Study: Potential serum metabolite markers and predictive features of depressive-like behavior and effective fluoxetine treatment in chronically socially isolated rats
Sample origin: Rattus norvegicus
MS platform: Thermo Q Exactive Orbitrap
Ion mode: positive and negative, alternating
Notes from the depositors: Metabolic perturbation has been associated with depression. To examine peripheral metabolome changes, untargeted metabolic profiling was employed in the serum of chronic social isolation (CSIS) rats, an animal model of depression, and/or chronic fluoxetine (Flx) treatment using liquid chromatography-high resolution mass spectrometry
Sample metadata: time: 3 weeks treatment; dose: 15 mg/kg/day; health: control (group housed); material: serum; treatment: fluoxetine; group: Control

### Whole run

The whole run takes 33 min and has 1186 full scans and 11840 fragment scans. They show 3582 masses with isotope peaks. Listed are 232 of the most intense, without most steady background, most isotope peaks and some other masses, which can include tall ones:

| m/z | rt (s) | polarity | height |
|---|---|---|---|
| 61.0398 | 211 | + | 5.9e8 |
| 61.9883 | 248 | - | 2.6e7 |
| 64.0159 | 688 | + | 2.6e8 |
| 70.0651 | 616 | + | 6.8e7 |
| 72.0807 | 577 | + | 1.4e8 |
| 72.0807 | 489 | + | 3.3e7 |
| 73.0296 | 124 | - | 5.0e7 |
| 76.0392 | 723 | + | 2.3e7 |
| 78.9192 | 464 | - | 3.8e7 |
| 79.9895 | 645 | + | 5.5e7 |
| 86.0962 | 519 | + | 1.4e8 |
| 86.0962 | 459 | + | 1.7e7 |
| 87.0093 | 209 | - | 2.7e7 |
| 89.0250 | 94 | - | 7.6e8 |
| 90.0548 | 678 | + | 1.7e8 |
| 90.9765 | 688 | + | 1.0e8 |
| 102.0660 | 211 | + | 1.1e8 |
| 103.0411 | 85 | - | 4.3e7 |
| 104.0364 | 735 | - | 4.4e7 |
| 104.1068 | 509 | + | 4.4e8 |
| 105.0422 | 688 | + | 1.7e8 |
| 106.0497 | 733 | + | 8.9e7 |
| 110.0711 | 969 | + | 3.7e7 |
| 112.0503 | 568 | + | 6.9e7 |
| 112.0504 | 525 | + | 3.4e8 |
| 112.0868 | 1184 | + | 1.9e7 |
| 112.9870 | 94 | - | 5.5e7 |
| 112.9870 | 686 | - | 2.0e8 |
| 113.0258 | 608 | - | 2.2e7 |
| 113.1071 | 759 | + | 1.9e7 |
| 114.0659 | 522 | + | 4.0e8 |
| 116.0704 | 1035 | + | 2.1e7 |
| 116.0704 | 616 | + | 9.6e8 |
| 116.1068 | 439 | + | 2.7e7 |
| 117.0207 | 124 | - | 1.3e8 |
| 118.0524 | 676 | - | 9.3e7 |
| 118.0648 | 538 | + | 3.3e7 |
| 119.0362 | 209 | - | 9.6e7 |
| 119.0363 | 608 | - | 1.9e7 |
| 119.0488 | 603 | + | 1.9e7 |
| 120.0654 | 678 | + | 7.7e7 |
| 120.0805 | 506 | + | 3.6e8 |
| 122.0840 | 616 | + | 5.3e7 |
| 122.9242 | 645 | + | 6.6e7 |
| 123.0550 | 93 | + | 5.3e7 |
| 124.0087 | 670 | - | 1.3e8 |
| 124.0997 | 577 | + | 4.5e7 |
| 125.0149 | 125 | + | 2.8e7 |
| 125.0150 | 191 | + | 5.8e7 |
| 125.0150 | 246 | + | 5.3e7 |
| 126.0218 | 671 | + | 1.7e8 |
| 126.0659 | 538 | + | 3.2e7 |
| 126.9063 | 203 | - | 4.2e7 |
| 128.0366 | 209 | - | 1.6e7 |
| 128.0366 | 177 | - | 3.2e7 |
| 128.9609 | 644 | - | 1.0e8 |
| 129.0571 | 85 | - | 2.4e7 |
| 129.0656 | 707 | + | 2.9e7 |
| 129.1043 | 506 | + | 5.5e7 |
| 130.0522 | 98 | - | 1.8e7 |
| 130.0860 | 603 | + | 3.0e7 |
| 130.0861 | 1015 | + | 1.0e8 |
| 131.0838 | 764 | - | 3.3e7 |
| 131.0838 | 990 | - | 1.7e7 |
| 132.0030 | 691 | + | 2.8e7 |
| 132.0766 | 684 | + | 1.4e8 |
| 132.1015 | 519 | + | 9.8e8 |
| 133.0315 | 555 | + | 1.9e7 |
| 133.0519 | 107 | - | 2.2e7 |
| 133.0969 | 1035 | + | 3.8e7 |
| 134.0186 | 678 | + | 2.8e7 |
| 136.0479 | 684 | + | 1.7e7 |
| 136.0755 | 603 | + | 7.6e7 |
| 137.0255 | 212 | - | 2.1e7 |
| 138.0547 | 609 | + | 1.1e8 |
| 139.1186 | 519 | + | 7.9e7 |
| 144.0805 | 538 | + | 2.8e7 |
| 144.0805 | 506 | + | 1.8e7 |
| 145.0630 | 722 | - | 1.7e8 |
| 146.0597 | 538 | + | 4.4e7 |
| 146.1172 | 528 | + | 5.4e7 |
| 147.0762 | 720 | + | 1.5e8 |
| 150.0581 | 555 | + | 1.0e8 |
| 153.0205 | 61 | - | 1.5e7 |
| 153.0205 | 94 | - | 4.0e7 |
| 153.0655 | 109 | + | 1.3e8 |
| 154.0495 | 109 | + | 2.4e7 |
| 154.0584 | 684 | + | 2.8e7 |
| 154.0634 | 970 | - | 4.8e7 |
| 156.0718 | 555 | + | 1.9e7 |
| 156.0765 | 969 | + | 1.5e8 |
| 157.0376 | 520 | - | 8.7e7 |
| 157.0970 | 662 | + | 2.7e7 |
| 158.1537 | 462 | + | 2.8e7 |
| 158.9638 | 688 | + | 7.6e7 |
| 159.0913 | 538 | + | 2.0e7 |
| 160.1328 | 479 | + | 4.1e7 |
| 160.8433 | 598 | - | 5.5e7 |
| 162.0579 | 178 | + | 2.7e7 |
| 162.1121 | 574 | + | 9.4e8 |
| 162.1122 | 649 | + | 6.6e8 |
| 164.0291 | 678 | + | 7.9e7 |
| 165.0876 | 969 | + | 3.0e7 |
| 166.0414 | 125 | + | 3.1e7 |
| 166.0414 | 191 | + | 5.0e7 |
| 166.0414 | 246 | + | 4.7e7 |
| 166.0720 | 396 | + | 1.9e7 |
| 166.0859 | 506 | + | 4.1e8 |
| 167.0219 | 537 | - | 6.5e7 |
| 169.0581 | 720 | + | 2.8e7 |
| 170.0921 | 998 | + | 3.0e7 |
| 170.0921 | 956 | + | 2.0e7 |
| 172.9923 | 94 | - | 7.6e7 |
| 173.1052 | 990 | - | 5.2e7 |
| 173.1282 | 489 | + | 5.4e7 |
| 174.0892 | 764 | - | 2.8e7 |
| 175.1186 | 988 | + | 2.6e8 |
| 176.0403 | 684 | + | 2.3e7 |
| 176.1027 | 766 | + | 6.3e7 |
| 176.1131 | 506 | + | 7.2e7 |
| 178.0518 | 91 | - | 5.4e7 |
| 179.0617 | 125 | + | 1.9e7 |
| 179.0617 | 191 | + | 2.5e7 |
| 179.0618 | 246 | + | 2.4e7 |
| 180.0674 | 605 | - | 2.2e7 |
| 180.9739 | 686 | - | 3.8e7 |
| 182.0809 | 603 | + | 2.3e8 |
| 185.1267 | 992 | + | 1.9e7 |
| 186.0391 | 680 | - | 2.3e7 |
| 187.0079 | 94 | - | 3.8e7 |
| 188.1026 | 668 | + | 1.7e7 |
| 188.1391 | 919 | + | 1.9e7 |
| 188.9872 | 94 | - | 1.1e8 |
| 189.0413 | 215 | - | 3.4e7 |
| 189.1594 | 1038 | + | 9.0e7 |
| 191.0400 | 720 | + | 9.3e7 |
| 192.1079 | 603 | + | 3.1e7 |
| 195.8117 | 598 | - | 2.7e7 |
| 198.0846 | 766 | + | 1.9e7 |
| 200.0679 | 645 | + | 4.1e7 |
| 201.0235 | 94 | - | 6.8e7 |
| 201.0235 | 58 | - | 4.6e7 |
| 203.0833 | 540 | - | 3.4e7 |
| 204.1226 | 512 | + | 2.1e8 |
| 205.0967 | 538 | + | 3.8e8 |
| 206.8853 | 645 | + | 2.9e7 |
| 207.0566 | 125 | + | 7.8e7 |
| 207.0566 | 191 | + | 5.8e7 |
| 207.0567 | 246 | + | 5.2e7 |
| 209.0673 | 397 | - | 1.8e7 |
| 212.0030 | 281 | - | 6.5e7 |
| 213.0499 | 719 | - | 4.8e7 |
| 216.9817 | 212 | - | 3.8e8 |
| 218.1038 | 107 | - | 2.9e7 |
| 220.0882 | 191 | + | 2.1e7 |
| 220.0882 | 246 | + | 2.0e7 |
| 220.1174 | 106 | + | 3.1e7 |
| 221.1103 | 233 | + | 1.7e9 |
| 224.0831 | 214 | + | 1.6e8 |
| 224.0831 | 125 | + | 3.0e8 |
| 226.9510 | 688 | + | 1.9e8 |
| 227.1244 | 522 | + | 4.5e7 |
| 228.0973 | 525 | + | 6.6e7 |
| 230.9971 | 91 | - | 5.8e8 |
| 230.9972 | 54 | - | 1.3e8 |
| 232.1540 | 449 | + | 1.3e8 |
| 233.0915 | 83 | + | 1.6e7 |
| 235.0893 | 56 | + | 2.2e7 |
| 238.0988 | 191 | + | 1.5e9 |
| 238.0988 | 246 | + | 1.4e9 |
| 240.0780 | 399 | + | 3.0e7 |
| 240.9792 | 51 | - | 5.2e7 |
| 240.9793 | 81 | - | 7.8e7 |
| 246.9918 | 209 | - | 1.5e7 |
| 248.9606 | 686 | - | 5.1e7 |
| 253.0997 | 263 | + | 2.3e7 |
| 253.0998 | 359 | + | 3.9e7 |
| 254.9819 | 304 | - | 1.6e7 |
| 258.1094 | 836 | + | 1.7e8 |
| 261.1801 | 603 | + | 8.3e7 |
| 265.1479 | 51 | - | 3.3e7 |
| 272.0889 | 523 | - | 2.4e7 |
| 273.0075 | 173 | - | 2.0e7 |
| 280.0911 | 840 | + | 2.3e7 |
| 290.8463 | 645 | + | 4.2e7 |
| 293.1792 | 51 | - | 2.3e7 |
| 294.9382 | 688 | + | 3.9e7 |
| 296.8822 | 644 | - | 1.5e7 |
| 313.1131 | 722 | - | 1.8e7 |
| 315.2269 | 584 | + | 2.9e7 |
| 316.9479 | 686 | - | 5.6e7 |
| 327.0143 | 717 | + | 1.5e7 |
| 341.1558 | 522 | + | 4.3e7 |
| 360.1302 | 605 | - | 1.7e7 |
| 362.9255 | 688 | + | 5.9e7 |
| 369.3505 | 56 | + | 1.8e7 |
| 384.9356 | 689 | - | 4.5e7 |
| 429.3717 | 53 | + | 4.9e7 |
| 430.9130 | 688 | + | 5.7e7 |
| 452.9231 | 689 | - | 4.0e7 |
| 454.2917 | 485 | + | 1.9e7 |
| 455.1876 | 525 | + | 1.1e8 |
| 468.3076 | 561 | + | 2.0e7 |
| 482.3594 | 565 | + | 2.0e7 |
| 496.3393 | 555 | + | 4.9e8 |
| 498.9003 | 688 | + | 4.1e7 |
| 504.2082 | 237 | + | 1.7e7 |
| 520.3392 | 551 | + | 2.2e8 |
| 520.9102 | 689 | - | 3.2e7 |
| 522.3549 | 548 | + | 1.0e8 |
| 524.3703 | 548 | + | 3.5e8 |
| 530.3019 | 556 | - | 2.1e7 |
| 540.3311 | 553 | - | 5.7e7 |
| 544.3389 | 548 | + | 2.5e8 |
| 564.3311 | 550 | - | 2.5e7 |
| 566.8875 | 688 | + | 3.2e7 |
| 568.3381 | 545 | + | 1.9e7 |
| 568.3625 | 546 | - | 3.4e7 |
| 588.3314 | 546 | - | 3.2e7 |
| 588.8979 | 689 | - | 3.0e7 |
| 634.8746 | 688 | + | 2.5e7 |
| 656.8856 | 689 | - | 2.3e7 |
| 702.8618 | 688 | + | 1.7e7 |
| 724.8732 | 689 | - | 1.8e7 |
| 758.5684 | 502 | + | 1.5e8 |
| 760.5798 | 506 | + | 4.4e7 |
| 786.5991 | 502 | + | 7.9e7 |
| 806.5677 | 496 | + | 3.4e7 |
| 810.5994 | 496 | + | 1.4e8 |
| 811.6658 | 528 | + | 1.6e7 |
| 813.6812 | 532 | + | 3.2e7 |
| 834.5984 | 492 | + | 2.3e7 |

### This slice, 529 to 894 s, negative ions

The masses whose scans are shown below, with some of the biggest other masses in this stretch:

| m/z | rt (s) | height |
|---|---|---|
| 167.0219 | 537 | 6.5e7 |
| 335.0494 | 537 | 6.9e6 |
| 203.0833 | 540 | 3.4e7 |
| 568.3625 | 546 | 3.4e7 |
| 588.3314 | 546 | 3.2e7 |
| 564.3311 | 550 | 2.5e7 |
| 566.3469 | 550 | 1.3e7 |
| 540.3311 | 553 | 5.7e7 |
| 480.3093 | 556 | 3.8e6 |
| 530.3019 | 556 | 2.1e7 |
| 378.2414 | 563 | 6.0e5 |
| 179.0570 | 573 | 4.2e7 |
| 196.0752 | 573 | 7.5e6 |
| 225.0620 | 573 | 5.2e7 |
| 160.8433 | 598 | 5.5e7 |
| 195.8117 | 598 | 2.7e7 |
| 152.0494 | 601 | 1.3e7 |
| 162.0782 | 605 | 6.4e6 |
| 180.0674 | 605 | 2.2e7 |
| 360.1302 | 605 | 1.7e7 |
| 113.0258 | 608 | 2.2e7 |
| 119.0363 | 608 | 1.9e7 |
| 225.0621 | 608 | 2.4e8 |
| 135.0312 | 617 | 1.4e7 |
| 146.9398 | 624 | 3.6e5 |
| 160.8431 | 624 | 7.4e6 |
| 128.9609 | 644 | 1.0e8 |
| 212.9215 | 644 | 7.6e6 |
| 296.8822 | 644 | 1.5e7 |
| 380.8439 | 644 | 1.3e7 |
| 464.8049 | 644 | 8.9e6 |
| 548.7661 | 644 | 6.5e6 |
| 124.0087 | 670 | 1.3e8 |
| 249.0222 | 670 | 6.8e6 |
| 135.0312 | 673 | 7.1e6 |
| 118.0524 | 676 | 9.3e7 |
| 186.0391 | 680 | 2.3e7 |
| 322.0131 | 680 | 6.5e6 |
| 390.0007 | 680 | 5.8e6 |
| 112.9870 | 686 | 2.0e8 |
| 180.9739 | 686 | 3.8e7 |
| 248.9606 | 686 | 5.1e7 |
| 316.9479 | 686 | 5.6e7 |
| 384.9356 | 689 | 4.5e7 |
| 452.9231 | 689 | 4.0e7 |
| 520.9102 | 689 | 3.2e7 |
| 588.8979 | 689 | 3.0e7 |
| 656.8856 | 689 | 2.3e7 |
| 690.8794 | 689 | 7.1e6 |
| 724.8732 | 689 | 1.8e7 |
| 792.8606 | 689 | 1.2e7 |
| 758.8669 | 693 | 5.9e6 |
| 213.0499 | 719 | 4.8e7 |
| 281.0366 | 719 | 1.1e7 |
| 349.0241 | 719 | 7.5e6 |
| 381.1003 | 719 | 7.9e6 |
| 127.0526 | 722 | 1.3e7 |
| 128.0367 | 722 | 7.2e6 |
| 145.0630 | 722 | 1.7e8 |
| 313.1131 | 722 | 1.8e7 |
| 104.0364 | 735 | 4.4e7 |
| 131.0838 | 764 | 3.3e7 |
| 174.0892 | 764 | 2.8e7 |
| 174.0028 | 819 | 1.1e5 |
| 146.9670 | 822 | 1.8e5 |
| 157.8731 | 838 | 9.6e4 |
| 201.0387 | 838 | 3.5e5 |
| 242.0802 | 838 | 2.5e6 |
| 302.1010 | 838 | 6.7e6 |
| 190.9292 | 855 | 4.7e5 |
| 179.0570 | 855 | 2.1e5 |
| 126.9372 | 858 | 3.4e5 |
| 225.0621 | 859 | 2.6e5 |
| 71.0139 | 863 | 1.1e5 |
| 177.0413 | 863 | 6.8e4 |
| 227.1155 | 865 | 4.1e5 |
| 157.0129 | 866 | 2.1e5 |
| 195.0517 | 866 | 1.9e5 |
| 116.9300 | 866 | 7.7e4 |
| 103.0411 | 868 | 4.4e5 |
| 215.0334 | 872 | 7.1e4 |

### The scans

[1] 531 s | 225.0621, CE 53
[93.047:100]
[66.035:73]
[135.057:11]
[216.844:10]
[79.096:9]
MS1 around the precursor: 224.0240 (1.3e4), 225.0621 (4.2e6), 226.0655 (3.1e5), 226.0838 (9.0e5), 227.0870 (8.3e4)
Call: Ion formula probably C8H9N4O4-. Another ion of the same compound would help confirm this. (p = 0.80).
Assigned peaks:
  66.035 C4H4N-
  93.047 C5H5N2-
  135.057 C7H7N2O-

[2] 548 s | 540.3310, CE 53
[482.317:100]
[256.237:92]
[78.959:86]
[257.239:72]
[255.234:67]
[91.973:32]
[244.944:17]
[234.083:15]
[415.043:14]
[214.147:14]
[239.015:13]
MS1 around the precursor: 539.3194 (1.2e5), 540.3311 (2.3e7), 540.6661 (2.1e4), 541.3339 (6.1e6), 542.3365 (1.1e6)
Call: The ion is C25H51NO9P-. This scan alone may not settle the call.

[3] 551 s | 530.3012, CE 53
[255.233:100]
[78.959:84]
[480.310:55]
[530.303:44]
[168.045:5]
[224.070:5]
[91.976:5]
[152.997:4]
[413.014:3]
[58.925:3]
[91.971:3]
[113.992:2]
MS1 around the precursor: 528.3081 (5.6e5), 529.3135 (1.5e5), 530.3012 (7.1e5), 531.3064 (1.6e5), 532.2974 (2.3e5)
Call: Likely the lipid LPC 16:0 (C24H50NO7P, [M+Cl]-). (p = 0.83).
Assigned peaks:
  255.233 C16H31O2-
  530.303 precursor

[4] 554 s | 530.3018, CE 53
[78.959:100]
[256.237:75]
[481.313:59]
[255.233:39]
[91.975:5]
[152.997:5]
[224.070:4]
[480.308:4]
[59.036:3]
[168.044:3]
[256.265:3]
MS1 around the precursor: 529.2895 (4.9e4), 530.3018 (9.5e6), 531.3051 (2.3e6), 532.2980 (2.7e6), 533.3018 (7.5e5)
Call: A weak lead: LPC 16:0, C24H50NO7P, [M+Cl]-. (p = 0.68).
Assigned peaks:
  255.233 C16H31O2-

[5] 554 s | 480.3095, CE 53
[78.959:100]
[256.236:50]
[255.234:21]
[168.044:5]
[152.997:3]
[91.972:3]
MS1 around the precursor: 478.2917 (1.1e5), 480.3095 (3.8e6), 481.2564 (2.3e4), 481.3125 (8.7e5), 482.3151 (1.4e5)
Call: Appears at about the same time as scan 3, whose fragments include this mass, so it may be a piece formed before the scan. Without that clue: Ion formula probably C23H47NO7P-. (p = 0.50).
Assigned peaks:
  78.959 O3P-
  168.044 C4H11NO4P-
  255.234 C16H31O2-

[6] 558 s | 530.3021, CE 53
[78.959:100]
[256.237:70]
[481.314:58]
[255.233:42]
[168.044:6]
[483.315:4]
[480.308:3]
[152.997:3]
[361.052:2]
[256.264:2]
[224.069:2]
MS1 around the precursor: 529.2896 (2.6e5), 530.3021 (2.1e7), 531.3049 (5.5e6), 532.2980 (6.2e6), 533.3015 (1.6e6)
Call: A weak lead: LPC 16:0, C24H50NO7P, [M+Cl]-. (p = 0.68).
Assigned peaks:
  255.233 C16H31O2-

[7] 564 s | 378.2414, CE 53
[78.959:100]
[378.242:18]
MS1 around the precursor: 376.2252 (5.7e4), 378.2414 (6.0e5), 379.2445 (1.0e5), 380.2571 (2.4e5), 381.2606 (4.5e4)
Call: A weak lead: SPBP 18:1;O2, C18H38NO5P, [M-H]-. (p = 0.64).
Assigned peaks:
  78.959 O3P-
  378.242 precursor

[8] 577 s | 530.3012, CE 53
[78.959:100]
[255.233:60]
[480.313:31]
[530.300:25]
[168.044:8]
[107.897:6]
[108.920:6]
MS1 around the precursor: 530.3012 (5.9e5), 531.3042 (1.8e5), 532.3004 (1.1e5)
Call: Likely the lipid LPC 16:0 (C24H50NO7P, [M+Cl]-). (p = 0.81).
Assigned peaks:
  255.233 C16H31O2-
  530.300 precursor

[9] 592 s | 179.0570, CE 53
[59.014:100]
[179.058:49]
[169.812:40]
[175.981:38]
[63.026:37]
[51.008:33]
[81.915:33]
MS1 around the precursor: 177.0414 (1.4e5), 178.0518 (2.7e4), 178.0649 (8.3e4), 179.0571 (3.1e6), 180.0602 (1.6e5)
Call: The ion is C7H7N4O2-. This scan alone may not settle the call. Some main peaks are unassigned, so the spectrum may be mixed.

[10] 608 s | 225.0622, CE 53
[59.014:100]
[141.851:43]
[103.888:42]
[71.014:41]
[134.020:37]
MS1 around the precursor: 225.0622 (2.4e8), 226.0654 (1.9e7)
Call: Ion formula probably C8H9N4O4-. Another ion of the same compound would help confirm this. (p = 0.89).
Assigned peaks:
  59.014 C2H3O2-
  71.014 C3H3O2-

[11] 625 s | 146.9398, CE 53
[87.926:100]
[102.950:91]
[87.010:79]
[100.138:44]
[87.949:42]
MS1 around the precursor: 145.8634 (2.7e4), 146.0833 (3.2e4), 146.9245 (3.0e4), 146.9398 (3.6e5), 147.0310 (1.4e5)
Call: Reads as inorganic or metal-containing ion. (p = 0.80)

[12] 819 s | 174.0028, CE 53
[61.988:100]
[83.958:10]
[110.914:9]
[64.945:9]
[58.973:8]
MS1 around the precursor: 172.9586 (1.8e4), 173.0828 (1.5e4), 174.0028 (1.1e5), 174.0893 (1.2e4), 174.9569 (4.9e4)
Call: Reads as inorganic or metal-containing ion. (p = 0.65)

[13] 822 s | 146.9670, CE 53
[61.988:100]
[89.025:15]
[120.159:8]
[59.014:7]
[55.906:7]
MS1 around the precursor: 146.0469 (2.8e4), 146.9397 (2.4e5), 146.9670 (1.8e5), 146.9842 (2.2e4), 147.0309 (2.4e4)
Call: No confident match or formula. The spectrum may be mixed.

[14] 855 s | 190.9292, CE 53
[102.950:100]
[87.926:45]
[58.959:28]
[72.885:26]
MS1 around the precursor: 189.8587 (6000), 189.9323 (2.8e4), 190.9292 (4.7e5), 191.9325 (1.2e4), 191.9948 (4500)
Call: Reads as inorganic or metal-containing ion. (p = 0.65)

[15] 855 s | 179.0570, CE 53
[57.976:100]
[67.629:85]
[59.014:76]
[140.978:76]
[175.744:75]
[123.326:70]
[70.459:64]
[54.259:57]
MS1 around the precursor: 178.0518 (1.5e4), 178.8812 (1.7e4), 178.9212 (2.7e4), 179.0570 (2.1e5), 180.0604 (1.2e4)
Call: Ion formula probably C7H7N4O2-. This scan alone may not settle the call. Some main peaks are unassigned, so the spectrum may be mixed.

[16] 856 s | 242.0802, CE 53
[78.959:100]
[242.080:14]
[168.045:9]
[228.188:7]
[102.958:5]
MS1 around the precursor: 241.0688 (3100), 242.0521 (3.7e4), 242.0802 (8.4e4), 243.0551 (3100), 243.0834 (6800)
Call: C7H17NO6P-; most likely C7H18NO6P as [M-H]-. No structure assigned. This scan alone may not settle the call. (p = 0.89).
Assigned peaks:
  78.959 O3P-
  242.080 precursor

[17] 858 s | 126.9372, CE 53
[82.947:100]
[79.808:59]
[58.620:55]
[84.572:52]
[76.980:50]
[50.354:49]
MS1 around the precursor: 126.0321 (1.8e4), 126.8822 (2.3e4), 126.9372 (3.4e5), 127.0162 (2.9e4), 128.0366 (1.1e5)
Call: Reads as inorganic or metal-containing ion. This scan alone may not settle the call. (p = 0.78)

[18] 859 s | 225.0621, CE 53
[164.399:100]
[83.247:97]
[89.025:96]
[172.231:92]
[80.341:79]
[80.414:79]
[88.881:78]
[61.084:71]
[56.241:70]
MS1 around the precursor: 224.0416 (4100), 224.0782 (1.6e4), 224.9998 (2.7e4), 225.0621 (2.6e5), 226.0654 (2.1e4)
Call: Ion formula probably C8H9N4O4-. Another ion of the same compound would help confirm this. Some main peaks are unassigned, so the spectrum may be mixed.

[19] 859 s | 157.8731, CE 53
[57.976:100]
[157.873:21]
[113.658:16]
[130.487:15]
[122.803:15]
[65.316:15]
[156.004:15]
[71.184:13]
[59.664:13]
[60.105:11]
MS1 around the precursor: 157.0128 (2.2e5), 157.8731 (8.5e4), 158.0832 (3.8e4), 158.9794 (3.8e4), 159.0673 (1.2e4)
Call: Reads as inorganic or metal-containing ion. This scan alone may not settle the call. (p = 0.78)

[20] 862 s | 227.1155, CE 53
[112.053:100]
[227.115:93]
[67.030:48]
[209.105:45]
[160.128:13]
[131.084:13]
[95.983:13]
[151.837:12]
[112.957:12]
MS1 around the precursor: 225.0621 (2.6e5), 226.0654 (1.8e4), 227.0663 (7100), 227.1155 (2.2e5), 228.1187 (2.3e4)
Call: Neutral losses: H2O to 209.105.

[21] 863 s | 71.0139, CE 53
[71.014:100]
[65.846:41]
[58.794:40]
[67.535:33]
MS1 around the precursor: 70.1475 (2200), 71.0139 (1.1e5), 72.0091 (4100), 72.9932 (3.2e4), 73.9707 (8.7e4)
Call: Ion formula probably C3H3O2-. Possibly formed in the source. Some main peaks are unassigned, so the spectrum may be mixed.

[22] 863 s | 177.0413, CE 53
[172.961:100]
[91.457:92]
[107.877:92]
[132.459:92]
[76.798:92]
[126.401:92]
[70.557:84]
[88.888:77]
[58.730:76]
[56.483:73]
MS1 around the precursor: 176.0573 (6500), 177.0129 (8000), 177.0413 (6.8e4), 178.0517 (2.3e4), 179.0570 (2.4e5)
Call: Ion formula probably C7H5N4O2-. Some main peaks are unassigned, so the spectrum may be mixed.

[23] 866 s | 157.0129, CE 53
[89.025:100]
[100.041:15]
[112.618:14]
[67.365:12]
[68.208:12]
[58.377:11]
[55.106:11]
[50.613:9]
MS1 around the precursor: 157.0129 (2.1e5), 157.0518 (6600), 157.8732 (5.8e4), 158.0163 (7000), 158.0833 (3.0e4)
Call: Ion formula probably C5H2N4NaO-. Another ion of the same compound would help confirm this. Some main peaks are unassigned, so the spectrum may be mixed.

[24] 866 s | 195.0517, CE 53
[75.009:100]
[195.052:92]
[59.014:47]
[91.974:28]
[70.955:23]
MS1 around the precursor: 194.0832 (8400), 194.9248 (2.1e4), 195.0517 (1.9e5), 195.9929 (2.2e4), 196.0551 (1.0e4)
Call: Ion formula probably C7H7N4O3-. This scan alone may not settle the call. (p = 0.77).
Assigned peaks:
  59.014 C2H3O2-
  75.009 C2H3O3-
  195.052 precursor

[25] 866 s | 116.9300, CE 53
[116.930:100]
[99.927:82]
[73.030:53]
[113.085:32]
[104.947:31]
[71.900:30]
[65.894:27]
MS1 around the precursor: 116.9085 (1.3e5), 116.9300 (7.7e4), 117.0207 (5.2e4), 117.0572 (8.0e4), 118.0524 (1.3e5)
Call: Reads as inorganic or metal-containing ion. (p = 0.65) The spectrum may be mixed.

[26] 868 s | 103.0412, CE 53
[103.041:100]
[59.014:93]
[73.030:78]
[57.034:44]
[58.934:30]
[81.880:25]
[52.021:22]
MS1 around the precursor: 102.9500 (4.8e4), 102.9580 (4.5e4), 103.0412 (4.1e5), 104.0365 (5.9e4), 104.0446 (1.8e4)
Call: Not annotated.

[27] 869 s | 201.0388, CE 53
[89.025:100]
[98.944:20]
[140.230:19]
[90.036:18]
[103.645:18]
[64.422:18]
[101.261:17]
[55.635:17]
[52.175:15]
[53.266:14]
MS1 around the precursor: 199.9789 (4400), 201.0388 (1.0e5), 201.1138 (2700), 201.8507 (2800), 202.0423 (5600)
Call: Ion formula probably C7H6N4NaO2-. Another ion of the same compound would help confirm this. Some main peaks are unassigned, so the spectrum may be mixed.

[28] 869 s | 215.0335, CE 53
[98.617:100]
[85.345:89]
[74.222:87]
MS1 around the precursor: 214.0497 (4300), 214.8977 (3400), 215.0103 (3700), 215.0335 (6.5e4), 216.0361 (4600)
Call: Ion formula probably C7H8ClN4O2-. Another ion of the same compound would help confirm this. Some main peaks are unassigned, so the spectrum may be mixed.

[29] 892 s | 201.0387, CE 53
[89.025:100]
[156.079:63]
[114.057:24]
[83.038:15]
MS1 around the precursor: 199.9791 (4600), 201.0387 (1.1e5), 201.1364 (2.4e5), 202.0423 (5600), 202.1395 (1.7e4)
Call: C7H6N4NaO2-; most likely C7H8N4O2 as [M+Na-2H]-. No structure assigned. Another ion of the same compound would help confirm this. (p = 0.71) The spectrum may be mixed.

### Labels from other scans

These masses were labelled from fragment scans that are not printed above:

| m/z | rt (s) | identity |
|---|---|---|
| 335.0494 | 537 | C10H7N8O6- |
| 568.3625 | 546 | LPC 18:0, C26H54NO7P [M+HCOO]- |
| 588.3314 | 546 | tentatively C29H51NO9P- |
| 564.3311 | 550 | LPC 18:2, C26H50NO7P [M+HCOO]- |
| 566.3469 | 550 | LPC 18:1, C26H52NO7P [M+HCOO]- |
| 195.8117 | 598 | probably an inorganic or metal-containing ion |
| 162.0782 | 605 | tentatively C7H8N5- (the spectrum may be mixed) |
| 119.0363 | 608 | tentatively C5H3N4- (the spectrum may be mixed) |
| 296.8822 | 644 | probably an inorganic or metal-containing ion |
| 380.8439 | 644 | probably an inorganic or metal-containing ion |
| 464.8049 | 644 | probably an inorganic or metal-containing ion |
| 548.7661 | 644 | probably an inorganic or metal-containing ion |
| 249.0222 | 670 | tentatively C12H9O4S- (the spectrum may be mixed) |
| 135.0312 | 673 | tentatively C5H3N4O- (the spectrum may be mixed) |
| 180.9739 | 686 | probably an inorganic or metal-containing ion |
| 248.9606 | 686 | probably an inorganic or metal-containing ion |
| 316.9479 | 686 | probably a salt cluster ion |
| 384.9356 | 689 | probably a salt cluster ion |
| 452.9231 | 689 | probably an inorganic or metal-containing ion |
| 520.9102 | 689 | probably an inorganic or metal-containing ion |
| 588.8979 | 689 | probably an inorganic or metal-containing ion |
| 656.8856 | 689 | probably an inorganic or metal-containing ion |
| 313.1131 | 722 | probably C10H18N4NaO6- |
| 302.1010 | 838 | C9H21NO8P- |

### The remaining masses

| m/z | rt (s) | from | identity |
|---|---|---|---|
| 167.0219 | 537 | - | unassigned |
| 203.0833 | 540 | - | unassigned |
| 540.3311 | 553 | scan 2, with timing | probably [M+HCOO]- of the molecule that gives 530.3019 (likely LPC 16:0) |
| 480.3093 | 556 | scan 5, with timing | C23H47NO7P-, probably an in-source fragment of the molecule that gives 530.3019 (likely LPC 16:0) |
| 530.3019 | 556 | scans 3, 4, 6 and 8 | likely LPC 16:0, C24H50NO7P [M+Cl]- |
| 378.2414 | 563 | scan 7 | tentatively SPBP 18:1;O2, C18H38NO5P [M-H]- |
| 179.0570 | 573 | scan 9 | probably C7H7N4O2- (the spectrum may be mixed) |
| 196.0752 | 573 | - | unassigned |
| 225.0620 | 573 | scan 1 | tentatively C8H9N4O4- |
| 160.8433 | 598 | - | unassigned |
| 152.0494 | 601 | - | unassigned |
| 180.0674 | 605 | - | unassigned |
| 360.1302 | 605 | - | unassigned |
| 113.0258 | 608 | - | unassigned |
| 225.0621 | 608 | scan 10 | tentatively C8H9N4O4- |
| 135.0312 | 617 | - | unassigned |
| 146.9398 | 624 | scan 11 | probably an inorganic or metal-containing ion |
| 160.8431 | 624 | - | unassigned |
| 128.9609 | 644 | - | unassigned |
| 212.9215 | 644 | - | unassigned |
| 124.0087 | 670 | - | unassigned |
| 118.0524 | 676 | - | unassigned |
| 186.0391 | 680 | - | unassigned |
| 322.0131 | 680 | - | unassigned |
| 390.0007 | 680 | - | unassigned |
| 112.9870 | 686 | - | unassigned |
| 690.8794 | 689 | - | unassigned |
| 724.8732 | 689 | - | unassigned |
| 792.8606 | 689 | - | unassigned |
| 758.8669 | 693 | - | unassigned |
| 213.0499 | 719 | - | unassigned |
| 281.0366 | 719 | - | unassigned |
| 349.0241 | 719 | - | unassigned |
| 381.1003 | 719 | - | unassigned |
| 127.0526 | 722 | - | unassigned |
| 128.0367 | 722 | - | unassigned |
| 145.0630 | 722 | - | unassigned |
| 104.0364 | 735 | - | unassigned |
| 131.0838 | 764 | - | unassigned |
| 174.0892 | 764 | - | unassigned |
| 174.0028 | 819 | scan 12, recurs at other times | probably an inorganic or metal-containing ion (perhaps background, or a peak's tail) |
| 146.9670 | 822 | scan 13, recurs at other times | unassigned (perhaps background, or a peak's tail) |
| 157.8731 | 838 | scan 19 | probably an inorganic or metal-containing ion |
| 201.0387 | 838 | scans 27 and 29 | probably C7H8N4O2 [M+Na-2H]- (the spectrum may be mixed) |
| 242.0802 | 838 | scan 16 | probably C7H18NO6P [M-H]- |
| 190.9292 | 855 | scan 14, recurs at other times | probably an inorganic or metal-containing ion (perhaps background, or a peak's tail) |
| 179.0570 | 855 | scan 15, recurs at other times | tentatively C7H7N4O2- (the spectrum may be mixed) (perhaps background, or a peak's tail) |
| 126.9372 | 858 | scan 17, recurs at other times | probably an inorganic or metal-containing ion (perhaps background, or a peak's tail) |
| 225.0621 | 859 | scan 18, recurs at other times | tentatively C8H9N4O4- (the spectrum may be mixed) (perhaps background, or a peak's tail) |
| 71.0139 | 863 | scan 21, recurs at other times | tentatively C3H3O2- (the spectrum may be mixed) (perhaps background, or a peak's tail) |
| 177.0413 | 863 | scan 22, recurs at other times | tentatively C7H5N4O2- (the spectrum may be mixed) (perhaps background, or a peak's tail) |
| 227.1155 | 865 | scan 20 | unassigned |
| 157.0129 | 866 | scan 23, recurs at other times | tentatively C5H2N4NaO- (the spectrum may be mixed) (perhaps background, or a peak's tail) |
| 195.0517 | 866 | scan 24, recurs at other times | tentatively C7H7N4O3- (perhaps background, or a peak's tail) |
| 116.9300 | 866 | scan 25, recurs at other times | probably an inorganic or metal-containing ion (perhaps background, or a peak's tail) |
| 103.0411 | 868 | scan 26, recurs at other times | unassigned (perhaps background, or a peak's tail) |
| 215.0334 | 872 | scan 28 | tentatively C7H8ClN4O2- (the spectrum may be mixed) |

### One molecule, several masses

- At 556 s, 3 masses probably come from one molecule, likely LPC 16:0 (C24H50NO7P): 530.3019 [M+Cl]-, 540.3311 [M+HCOO]- and 480.3093 fragment.